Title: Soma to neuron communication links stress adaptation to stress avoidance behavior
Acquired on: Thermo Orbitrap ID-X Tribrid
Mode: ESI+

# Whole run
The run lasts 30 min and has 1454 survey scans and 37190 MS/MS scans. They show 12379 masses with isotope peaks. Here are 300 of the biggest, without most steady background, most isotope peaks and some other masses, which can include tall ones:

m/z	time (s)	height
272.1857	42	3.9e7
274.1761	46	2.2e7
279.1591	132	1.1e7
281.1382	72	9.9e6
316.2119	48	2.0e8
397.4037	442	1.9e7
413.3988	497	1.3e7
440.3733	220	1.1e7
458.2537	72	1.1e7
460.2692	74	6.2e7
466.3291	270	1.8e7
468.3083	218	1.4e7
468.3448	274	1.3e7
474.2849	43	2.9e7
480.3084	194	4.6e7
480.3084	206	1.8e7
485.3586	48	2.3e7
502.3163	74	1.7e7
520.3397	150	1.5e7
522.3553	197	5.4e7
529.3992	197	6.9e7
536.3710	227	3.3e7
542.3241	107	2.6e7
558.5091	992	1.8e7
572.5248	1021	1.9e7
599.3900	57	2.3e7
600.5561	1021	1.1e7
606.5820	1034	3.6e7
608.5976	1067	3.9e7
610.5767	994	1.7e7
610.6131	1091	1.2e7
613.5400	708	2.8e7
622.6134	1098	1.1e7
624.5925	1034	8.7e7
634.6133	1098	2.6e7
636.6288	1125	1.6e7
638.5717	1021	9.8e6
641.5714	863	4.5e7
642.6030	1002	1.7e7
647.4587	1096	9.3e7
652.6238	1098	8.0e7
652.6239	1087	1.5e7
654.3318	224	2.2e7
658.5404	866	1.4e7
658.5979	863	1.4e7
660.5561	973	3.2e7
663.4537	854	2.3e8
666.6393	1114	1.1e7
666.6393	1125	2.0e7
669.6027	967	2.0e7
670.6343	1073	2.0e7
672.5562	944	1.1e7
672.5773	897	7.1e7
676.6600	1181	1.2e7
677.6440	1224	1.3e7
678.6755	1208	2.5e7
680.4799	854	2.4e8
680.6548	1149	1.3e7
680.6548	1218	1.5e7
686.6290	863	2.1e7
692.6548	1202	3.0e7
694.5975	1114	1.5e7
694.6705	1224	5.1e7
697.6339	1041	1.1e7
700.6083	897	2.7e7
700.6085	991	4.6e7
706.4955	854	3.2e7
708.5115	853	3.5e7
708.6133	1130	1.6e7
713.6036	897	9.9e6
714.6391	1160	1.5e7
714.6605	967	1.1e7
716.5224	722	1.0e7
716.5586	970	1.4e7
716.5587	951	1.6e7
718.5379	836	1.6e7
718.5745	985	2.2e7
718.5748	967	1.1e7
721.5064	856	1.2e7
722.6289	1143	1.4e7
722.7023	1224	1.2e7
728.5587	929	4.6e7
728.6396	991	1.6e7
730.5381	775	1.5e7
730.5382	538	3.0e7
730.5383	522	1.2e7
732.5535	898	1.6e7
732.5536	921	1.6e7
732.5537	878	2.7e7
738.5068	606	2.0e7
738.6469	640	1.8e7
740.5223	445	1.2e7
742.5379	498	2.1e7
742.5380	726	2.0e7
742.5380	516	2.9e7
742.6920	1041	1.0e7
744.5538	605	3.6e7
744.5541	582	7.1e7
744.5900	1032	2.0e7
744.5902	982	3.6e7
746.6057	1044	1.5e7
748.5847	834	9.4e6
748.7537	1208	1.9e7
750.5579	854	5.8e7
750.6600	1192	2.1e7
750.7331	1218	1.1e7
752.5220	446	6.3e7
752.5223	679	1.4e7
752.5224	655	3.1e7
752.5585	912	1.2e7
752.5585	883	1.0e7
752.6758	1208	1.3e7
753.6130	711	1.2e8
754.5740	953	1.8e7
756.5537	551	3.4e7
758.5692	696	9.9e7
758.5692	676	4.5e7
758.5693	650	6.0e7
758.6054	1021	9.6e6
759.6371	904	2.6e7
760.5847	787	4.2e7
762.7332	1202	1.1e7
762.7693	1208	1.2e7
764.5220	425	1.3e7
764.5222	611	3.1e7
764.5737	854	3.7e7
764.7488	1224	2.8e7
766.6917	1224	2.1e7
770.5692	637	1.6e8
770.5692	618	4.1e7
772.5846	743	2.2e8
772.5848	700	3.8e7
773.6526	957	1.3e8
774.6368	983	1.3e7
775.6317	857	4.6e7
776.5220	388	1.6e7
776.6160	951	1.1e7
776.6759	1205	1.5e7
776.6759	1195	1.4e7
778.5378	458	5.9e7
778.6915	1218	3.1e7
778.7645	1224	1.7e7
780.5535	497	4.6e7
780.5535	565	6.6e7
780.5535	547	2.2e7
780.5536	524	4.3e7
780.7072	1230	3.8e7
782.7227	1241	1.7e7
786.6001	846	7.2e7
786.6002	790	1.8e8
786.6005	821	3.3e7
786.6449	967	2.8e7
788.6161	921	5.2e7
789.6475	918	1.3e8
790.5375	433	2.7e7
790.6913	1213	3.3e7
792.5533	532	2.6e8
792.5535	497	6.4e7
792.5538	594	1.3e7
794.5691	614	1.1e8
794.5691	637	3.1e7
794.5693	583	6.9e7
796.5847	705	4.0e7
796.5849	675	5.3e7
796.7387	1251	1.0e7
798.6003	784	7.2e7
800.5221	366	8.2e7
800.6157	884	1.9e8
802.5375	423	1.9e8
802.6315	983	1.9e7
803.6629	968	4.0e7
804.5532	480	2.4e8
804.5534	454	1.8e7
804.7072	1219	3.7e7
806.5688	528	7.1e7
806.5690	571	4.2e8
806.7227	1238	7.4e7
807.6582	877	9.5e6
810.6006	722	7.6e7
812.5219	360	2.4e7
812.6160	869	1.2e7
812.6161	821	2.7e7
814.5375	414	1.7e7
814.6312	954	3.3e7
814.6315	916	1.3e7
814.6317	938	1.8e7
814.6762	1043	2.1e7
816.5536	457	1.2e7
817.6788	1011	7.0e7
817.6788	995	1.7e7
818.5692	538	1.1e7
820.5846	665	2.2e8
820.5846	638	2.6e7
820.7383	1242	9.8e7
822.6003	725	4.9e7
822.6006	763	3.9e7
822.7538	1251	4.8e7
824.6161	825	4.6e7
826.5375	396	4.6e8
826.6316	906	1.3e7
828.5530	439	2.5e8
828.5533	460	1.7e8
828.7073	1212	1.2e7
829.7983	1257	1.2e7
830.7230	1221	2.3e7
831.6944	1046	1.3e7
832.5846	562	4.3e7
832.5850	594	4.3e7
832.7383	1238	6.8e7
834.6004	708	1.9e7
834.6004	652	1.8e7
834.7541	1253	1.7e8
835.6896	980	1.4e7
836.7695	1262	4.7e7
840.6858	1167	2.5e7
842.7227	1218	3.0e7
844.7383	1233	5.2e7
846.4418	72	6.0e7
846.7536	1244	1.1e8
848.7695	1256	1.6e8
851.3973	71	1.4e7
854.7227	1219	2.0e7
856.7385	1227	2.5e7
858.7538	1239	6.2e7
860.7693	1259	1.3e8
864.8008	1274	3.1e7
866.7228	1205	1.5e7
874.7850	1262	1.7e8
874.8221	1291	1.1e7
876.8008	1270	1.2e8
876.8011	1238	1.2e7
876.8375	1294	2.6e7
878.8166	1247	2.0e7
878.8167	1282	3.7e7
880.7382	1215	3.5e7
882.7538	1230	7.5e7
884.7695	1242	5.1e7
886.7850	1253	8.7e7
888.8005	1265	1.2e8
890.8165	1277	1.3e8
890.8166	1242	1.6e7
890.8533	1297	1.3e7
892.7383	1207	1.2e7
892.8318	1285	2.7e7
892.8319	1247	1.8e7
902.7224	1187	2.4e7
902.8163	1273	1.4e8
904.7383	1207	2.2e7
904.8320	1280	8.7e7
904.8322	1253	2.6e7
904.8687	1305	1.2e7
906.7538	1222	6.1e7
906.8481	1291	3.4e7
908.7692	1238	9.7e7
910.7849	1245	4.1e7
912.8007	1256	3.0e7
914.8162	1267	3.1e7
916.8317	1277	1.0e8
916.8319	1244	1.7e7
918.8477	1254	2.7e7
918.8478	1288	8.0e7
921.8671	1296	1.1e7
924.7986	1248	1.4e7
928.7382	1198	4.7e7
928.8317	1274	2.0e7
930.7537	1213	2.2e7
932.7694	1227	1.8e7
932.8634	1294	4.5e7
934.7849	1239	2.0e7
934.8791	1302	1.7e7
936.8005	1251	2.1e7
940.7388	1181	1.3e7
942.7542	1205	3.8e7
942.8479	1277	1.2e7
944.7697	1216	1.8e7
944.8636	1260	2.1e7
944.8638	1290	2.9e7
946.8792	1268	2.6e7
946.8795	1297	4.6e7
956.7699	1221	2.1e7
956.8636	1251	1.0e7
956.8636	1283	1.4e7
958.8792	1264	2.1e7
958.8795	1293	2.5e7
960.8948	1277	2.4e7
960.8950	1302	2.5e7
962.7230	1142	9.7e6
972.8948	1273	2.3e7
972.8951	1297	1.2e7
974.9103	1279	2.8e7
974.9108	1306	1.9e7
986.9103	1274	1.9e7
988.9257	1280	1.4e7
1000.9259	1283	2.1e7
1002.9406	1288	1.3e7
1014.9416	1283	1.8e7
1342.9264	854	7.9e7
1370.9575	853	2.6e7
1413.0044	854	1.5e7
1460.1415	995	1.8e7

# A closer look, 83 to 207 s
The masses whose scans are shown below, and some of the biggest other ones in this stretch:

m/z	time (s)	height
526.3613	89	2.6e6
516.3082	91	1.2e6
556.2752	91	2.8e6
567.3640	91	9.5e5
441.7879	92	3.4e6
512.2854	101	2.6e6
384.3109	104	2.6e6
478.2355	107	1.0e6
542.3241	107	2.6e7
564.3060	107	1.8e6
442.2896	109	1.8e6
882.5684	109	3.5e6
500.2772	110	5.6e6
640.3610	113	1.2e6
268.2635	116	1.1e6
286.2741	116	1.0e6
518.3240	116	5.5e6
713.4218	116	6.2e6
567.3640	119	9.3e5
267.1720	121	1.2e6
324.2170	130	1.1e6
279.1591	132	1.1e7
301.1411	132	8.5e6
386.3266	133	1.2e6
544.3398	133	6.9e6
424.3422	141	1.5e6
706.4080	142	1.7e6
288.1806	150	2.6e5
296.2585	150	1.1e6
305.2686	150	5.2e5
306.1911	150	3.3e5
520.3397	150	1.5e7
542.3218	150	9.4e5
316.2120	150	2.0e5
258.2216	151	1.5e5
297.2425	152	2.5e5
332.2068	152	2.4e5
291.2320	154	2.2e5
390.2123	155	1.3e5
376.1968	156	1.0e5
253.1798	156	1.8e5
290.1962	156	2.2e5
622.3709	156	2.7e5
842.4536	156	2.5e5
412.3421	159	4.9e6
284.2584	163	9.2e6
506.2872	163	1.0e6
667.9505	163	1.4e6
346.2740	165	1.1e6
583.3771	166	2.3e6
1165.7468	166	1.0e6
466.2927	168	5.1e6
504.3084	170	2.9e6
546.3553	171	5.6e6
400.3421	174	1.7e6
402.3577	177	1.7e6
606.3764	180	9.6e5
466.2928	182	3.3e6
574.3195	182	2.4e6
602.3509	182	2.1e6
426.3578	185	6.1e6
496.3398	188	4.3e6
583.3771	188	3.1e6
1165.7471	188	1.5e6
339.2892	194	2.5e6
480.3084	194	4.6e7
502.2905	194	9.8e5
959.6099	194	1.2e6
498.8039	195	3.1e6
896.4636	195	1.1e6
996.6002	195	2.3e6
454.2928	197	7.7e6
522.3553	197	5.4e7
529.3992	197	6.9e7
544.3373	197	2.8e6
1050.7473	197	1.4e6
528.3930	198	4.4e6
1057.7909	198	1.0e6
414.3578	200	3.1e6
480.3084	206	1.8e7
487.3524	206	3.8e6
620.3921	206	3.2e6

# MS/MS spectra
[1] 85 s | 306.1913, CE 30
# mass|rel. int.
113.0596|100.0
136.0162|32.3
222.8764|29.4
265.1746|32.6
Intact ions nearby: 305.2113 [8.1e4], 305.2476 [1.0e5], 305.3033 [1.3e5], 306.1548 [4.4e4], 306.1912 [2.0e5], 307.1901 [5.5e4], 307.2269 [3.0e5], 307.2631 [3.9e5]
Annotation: Best ion formula, uncertain: C14H28NO6+. A better scan would help confirm this.
Peaks: 113.0596: C6H9O2+; 136.0162: C7H4O3+•

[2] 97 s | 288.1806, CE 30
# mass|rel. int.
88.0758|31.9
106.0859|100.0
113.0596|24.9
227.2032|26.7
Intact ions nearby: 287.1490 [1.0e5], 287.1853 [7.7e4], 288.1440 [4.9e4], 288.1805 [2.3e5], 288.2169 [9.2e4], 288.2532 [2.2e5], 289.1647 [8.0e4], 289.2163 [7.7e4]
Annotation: Composition C14H26NO5+; not identified further. A better scan would help confirm this. The spectrum may be mixed.
Peaks: 88.0758: C4H10NO+; 106.0859: C4H12NO2+; 113.0596: C6H9O2+

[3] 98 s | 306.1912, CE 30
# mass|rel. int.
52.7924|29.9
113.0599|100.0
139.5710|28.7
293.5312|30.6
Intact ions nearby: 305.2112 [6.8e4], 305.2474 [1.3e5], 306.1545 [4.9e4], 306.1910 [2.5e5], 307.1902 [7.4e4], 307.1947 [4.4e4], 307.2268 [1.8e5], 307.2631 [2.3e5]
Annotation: Best ion formula, uncertain: C14H28NO6+. A better scan would help confirm this.
Peaks: 113.0599: C6H9O2+

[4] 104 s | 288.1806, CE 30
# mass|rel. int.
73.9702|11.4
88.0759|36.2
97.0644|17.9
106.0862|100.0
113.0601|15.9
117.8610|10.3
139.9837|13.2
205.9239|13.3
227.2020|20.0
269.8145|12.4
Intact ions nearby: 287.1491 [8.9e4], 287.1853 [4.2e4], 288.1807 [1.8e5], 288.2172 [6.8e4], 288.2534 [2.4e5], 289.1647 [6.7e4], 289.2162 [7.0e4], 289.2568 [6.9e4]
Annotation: Composition C14H26NO5+; not identified further. A better scan would help confirm this. The spectrum may be mixed.
Peaks: 88.0759: C4H10NO+; 97.0644: C6H9O+; 106.0862: C4H12NO2+; 113.0601: C6H9O2+

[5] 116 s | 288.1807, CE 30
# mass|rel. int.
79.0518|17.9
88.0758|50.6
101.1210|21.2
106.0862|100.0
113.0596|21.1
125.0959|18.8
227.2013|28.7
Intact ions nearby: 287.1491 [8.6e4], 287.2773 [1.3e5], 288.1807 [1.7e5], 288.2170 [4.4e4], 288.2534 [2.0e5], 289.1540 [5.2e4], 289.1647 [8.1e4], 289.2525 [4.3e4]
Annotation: Composition C14H26NO5+; not identified further. A better scan would help confirm this. The spectrum may be mixed.
Peaks: 88.0758: C4H10NO+; 106.0862: C4H12NO2+; 113.0596: C6H9O2+; 125.0959: C8H13O+

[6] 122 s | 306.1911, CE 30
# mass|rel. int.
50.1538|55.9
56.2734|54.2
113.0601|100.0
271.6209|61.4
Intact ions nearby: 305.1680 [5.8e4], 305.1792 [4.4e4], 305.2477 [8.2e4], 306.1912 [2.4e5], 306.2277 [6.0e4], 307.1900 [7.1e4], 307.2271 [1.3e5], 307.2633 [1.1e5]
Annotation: Best ion formula, uncertain: C14H28NO6+. A better scan would help confirm this.

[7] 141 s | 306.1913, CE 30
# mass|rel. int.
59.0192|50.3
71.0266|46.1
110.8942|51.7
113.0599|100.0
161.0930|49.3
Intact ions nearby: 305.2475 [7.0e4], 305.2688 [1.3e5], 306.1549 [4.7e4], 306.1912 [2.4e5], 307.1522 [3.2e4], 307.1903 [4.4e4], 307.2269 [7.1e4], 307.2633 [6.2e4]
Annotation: Composition C14H28NO6+; not identified further. A better scan would help confirm this. Some main peaks are unassigned, so the spectrum may be mixed.

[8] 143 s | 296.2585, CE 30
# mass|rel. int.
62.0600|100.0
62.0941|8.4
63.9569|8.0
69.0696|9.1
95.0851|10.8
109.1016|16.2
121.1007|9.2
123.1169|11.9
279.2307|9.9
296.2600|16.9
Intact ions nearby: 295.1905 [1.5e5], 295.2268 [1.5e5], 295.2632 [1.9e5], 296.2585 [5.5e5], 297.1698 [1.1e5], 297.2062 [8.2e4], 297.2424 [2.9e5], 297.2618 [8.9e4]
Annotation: N-acylethanolamine; NAE 16:2; C18H33NO2; [M+H]+. Double-bond position and branching are not determined.
Peaks: 62.0600: C2H8NO+; 69.0696: C5H9+; 95.0851: C7H11+; 109.1016: C8H13+; 121.1007: C9H13+; 123.1169: C9H15+; 279.2307: C18H31O2+ (NH3 lost); 296.2600: C18H34NO2+ precursor

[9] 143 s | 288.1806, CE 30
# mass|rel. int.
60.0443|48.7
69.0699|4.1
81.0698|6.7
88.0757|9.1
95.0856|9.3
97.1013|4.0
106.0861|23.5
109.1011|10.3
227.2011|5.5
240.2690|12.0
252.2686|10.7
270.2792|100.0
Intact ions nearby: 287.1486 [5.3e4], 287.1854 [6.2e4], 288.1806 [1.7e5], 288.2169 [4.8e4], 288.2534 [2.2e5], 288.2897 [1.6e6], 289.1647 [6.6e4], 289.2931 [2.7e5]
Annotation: Best ion formula, uncertain: C14H26NO5+. A better scan would help confirm this. Some main peaks are unassigned, so the spectrum may be mixed. The spectrum may be mixed.

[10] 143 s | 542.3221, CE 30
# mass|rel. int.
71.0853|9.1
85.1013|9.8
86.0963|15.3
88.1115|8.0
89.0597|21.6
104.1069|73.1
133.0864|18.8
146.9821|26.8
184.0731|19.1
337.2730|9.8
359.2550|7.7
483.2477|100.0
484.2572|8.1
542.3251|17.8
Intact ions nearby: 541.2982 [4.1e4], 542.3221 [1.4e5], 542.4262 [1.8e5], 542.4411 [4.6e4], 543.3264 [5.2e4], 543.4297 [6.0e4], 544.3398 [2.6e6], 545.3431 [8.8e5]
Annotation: C26H50NNaO7P+; most likely C26H50NO7P as [M+Na]+. No structure assigned. Likely class: Glycerophospholipids. The spectrum may be mixed.
Peaks: 71.0853: C5H11+; 85.1013: C6H13+; 86.0963: C5H12N+; 88.1115: C5H14N+; 104.1069: C5H14NO+; 146.9821: C2H5NaO4P+; 337.2730: C21H37O3+; 359.2550: C21H36NaO3+; 483.2477: C23H41NaO7P+ (C3H9N lost); 542.3251: C26H50NNaO7P+ precursor

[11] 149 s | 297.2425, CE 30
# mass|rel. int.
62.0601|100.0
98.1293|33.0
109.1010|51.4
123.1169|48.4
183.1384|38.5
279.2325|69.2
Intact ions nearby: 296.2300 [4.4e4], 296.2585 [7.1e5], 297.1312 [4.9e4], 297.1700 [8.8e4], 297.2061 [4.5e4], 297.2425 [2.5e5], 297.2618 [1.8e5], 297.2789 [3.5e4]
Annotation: Best ion formula, uncertain: C18H33O3+. The spectrum may be mixed.

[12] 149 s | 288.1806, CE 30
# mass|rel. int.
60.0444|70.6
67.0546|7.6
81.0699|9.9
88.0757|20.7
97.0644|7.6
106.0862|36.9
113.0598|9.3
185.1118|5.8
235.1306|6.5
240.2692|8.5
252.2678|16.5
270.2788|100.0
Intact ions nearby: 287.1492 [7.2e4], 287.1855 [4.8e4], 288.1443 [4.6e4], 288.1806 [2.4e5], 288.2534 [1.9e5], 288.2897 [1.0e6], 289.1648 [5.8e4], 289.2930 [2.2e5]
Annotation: Best ion formula, uncertain: C14H26NO5+. A better scan would help confirm this. The spectrum may be mixed.
Peaks: 60.0444: C2H6NO+; 67.0546: C5H7+; 81.0699: C6H9+; 88.0757: C4H10NO+; 97.0644: C6H9O+; 106.0862: C4H12NO2+; 113.0598: C6H9O2+

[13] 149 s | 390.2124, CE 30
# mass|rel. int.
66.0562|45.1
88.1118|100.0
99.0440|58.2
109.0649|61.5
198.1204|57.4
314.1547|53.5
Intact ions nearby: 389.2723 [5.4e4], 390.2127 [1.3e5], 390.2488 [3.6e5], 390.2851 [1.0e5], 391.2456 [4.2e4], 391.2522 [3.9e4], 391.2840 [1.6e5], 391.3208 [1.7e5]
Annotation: Best ion formula, uncertain: C18H32NO8+. A better scan would help confirm this. The spectrum may be mixed.
Peaks: 88.1118: C5H14N+; 99.0440: C5H7O2+; 109.0649: C7H9O+

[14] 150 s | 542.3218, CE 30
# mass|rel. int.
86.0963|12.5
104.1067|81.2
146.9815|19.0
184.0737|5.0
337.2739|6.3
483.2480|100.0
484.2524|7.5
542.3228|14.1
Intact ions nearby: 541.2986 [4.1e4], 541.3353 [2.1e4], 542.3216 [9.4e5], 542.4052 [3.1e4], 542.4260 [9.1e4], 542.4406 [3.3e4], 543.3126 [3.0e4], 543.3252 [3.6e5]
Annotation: C26H50NNaO7P+; most likely C26H50NO7P as [M+Na]+. No structure assigned.
Peaks: 86.0963: C5H12N+; 104.1067: C5H14NO+; 146.9815: C2H5NaO4P+; 337.2739: C21H37O3+; 483.2480: C23H41NaO7P+ (C3H9N lost); 542.3228: C26H50NNaO7P+ precursor

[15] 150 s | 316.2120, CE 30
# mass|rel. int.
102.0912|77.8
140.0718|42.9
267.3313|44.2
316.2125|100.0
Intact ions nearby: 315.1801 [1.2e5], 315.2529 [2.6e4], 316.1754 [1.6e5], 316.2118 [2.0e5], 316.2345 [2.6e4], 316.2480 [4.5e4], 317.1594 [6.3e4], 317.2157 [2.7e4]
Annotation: Composition C16H30NO5+; not identified further. A better scan would help confirm this. The spectrum may be mixed.

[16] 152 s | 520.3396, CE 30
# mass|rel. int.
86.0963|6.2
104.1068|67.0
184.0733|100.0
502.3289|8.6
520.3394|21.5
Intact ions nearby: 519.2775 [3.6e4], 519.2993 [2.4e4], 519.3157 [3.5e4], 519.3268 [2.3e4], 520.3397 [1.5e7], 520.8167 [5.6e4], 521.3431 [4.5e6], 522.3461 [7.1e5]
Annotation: Appears at about the same time as scan 10, and together they fit one molecule, C26H50NO7P, as [M+Na]+ there and [M+H]+ here. Level 3: LPC 18:2 | C26H50NO7P | [M+H]+. The chain is known only by its carbons and double bonds.
Peaks: 86.0963: C5H12N+; 104.1068: C5H14NO+; 184.0733: C5H15NO4P+; 502.3289: C26H49NO6P+ (H2O lost); 520.3394: C26H51NO7P+ precursor

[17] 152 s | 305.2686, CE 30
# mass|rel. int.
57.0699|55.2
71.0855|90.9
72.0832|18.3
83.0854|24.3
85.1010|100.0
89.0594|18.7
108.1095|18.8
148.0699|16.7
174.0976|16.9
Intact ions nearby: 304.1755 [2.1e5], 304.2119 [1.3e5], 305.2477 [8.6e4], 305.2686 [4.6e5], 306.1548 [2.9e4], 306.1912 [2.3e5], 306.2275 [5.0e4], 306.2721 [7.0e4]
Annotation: C17H37O4+; most likely C17H36O4 as [M+H]+. No structure assigned. Likely class: Organooxygen compounds.
Peaks: 57.0699: C4H9+; 71.0855: C5H11+; 83.0854: C6H11+; 85.1010: C6H13+
Possible structures for C17H36O4 [M+H]+ (probability): 2-[2-(2-undecoxyethoxy)ethoxy]ethanol, CCCCCCCCCCCOCCOCCOCCO: 17%; 2-[2-[2-(8-methyldecoxy)ethoxy]ethoxy]ethanol, CCC(C)CCCCCCCOCCOCCOCCO: 13%; something else: 70%

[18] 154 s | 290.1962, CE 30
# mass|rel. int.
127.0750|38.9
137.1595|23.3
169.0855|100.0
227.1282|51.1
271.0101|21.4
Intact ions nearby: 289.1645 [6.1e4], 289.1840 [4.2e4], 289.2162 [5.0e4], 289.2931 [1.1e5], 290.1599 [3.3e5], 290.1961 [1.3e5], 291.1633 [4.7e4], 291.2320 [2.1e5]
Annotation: Best ion formula, uncertain: C14H28NO5+. A better scan would help confirm this. Some main peaks are unassigned, so the spectrum may be mixed. The spectrum may be mixed.

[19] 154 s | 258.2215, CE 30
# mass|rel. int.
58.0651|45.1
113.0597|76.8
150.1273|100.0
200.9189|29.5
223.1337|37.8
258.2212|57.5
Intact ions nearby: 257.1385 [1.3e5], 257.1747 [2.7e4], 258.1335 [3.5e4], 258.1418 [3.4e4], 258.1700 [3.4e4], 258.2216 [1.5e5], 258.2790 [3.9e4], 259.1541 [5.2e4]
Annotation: Best ion formula, uncertain: C18H28N+. A better scan would help confirm this. The spectrum may be mixed.
Peaks: 58.0651: C3H8N+; 150.1273: C10H16N+; 258.2212: C18H28N+ precursor

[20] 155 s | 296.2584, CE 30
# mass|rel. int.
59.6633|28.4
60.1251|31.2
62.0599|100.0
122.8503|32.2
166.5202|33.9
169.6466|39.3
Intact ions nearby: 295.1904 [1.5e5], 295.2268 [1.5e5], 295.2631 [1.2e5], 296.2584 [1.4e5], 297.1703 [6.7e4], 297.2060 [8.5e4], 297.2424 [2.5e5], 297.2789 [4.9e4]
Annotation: Composition C18H34NO2+; not identified further. A better scan would help confirm this. Some main peaks are unassigned, so the spectrum may be mixed.

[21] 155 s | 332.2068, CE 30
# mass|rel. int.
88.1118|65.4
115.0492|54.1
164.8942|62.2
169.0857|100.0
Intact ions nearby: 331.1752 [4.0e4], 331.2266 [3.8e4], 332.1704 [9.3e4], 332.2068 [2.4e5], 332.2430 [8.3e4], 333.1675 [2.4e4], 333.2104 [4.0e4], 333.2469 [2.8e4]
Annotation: Best ion formula, uncertain: C16H30NO6+. A better scan would help confirm this.
Peaks: 88.1118: C5H14N+; 169.0857: C9H13O3+

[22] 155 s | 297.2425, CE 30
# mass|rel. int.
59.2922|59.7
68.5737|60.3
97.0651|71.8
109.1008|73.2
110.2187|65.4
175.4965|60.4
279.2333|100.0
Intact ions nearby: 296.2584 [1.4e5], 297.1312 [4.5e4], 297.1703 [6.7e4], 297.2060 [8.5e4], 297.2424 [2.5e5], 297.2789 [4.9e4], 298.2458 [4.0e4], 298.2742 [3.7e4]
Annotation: Composition C18H33O3+; not identified further. Some main peaks are unassigned, so the spectrum may be mixed. The spectrum may be mixed.

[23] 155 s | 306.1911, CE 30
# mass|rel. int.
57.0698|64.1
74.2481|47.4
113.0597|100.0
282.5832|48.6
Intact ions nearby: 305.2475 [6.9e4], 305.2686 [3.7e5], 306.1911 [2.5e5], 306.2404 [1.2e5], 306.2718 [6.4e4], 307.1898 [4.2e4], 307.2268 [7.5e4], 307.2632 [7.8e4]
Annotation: Best ion formula, uncertain: C14H28NO6+. A better scan would help confirm this. The spectrum may be mixed.
Peaks: 57.0698: C4H9+; 113.0597: C6H9O2+

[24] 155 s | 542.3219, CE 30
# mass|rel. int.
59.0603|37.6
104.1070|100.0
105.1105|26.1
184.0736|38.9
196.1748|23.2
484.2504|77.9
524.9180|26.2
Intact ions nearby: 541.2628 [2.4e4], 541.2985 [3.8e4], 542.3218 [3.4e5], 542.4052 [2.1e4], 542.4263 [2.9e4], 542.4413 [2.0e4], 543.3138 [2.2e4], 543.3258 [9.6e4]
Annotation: Appears at about the same time as scan 16, and the two masses fit one molecule, C26H50NO7P, as [M+H]+ there and [M+Na]+ here. So this ion is probably C26H50NNaO7P+.

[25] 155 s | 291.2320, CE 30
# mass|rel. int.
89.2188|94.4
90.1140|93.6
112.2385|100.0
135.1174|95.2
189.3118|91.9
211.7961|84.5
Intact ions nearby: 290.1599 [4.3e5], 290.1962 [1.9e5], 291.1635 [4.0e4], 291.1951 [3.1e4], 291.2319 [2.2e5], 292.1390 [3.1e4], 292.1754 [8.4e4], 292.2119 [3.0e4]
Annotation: Composition C19H31O2+; not identified further. A better scan would help confirm this. Some main peaks are unassigned, so the spectrum may be mixed.

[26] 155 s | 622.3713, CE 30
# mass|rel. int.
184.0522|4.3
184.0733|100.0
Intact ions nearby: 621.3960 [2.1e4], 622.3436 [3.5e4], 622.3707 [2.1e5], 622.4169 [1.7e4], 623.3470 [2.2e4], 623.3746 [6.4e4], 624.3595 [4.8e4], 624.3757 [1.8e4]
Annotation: Tentatively the lipid PC 22:2;O2 (C30H56NO10P, [M+H]+). A better scan would help confirm this.
Peaks: 184.0733: C5H15NO4P+

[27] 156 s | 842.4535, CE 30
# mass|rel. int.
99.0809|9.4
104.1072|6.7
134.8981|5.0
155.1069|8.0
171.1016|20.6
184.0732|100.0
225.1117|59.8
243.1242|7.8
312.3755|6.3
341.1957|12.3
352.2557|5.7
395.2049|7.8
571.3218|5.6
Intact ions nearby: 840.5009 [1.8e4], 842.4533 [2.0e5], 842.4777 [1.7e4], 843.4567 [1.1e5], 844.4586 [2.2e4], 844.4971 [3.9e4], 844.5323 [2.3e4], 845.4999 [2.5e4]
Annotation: Fragments with one fitting formula: 171.1016 C9H15O3+, 104.1072 C5H14NO+.

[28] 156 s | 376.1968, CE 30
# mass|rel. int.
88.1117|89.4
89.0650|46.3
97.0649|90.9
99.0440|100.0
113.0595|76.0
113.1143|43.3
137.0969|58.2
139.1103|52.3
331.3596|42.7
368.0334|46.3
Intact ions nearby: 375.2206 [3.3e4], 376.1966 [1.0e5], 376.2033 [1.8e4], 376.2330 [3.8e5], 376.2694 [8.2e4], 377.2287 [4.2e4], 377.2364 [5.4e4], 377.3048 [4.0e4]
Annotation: Best ion formula, uncertain: C17H30NO8+. A better scan would help confirm this. The spectrum may be mixed.
Peaks: 97.0649: C6H9O+; 99.0440: C5H7O2+; 113.0595: C6H9O2+

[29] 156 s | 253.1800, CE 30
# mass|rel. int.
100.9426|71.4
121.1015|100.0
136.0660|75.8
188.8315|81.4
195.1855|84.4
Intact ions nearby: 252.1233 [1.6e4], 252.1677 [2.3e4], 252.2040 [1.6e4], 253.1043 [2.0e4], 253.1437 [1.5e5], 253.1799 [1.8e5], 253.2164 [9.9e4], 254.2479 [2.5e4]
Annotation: Composition C15H25O3+; not identified further. A better scan would help confirm this. Some main peaks are unassigned, so the spectrum may be mixed. The spectrum may be mixed.

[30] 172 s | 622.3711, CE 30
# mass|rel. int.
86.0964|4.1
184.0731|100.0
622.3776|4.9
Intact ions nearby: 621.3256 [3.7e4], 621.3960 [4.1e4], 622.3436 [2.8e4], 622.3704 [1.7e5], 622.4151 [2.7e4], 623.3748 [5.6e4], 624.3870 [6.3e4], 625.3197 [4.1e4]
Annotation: Composition C30H57NO10P+; not identified further. Likely class: Glycerophospholipids.
Peaks: 86.0964: C5H12N+; 184.0731: C5H15NO4P+; 622.3776: C30H57NO10P+ precursor

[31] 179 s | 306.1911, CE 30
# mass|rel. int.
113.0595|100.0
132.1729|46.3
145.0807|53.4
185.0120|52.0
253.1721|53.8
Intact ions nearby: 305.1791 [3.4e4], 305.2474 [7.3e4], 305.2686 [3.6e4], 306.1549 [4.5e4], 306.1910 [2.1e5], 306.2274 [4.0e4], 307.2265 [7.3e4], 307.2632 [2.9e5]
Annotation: Best ion formula, uncertain: C14H28NO6+. Some main peaks are unassigned, so the spectrum may be mixed.

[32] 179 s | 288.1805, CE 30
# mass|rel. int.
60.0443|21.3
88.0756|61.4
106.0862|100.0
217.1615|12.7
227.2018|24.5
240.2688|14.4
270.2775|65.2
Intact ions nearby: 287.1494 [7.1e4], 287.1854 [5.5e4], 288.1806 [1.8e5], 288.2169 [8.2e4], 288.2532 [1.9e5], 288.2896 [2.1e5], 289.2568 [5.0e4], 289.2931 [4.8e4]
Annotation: Best ion formula, uncertain: C14H26NO5+. The spectrum may be mixed.
Peaks: 60.0443: C2H6NO+; 88.0756: C4H10NO+; 106.0862: C4H12NO2+

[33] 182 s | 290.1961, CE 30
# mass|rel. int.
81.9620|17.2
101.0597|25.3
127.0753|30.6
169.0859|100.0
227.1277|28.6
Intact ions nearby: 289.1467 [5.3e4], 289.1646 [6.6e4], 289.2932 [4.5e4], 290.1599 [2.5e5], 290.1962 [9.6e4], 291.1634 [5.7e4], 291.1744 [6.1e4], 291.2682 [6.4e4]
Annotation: Best ion formula, uncertain: C14H28NO5+. A better scan would help confirm this. Some main peaks are unassigned, so the spectrum may be mixed. The spectrum may be mixed.

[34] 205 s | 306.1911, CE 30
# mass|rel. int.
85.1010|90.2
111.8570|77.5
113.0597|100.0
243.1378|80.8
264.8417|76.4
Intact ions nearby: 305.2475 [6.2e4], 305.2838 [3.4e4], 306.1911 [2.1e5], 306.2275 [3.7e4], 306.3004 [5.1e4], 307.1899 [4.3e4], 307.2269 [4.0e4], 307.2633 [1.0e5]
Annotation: Best ion formula, uncertain: C14H28NO6+. Some main peaks are unassigned, so the spectrum may be mixed.

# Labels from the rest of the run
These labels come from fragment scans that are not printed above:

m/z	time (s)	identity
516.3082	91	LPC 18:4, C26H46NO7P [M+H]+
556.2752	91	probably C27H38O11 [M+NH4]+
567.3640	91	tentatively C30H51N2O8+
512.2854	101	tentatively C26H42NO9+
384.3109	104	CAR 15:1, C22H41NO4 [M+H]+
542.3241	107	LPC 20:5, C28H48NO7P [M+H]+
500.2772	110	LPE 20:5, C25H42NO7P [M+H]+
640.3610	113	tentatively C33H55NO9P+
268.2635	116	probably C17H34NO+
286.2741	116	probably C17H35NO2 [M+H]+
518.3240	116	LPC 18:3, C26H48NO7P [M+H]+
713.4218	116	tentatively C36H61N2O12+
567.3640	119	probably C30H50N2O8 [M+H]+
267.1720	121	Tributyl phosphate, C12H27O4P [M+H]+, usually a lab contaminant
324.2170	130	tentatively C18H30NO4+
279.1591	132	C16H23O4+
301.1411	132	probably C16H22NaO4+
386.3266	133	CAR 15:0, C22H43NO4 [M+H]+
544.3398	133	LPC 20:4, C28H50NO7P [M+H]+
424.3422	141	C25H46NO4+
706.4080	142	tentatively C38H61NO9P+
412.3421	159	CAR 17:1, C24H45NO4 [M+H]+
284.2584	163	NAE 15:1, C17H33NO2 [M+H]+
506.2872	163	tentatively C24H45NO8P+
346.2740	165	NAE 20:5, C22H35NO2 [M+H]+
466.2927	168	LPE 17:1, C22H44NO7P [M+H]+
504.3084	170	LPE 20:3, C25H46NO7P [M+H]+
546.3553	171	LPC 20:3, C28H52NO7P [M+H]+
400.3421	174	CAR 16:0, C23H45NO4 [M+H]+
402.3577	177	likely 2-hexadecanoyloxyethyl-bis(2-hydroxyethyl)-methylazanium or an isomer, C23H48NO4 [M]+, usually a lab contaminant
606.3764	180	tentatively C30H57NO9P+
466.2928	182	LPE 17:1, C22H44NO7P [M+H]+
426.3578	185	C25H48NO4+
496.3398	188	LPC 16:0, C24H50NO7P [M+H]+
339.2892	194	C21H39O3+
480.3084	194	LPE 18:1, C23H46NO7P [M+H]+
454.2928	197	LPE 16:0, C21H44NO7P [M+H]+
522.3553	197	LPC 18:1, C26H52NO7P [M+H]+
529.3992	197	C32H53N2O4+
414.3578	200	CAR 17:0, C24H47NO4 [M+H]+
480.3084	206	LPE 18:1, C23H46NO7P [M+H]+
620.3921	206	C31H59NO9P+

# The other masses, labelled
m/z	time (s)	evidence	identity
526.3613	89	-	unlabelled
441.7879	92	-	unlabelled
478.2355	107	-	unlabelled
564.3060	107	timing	probably [M+Na]+ of the molecule that gives 542.3241 (LPC 20:5)
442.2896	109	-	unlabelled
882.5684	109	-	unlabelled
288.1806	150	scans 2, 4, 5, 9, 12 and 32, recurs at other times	probably C14H26NO5+ (the spectrum may be mixed) (perhaps background, or a peak's tail)
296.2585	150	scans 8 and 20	NAE 16:2, C18H33NO2 [M+H]+
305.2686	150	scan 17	probably C17H36O4 [M+H]+
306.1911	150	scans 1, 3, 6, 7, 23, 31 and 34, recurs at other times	tentatively C14H28NO6+ (perhaps background, or a peak's tail)
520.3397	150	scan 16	LPC 18:2, C26H50NO7P [M+H]+
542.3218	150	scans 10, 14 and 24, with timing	probably [M+Na]+ of the molecule that gives 520.3397 (LPC 18:2)
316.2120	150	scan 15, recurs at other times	probably C16H30NO5+ (the spectrum may be mixed) (perhaps background, or a peak's tail)
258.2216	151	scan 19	tentatively C18H28N+ (the spectrum may be mixed)
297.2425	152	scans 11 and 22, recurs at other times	tentatively C18H33O3+ (the spectrum may be mixed) (perhaps background, or a peak's tail)
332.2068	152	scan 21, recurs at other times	tentatively C16H30NO6+ (perhaps background, or a peak's tail)
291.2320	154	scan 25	probably C19H31O2+ (the spectrum may be mixed)
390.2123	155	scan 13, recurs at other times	tentatively C18H32NO8+ (the spectrum may be mixed) (perhaps background, or a peak's tail)
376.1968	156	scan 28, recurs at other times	tentatively C17H30NO8+ (the spectrum may be mixed) (perhaps background, or a peak's tail)
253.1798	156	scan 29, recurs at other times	probably C15H25O3+ (the spectrum may be mixed) (perhaps background, or a peak's tail)
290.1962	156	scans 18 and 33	tentatively C14H28NO5+ (the spectrum may be mixed)
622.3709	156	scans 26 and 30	tentatively PC 22:2;O2, C30H56NO10P [M+H]+
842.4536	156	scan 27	unlabelled
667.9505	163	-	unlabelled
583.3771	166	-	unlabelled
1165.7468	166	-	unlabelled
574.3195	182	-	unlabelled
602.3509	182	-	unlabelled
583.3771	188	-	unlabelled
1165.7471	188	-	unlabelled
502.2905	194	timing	probably [M+Na]+ of the molecule that gives 480.3084 (LPE 18:1)
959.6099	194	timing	probably [2M+H]+ of the molecule that gives 480.3084 (LPE 18:1)
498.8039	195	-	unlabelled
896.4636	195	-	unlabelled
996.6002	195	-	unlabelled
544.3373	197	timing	probably [M+Na]+ of the molecule that gives 522.3553 (LPC 18:1)
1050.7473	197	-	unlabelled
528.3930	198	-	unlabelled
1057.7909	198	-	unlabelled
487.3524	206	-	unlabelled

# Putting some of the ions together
- At 107 s, 2 masses probably come from one molecule, LPC 20:5 (C28H48NO7P): 542.3241 [M+H]+ and 564.3060 [M+Na]+.
- At 150 s, 2 masses probably come from one molecule, LPC 18:2 (C26H50NO7P): 520.3397 [M+H]+ and 542.3218 [M+Na]+.
- At 194 s, 3 masses probably come from one molecule, LPE 18:1 (C23H46NO7P): 480.3084 [M+H]+, 502.2905 [M+Na]+ and 959.6099 [2M+H]+.
- At 197 s, 2 masses probably come from one molecule, LPC 18:1 (C26H52NO7P): 522.3553 [M+H]+ and 544.3373 [M+Na]+.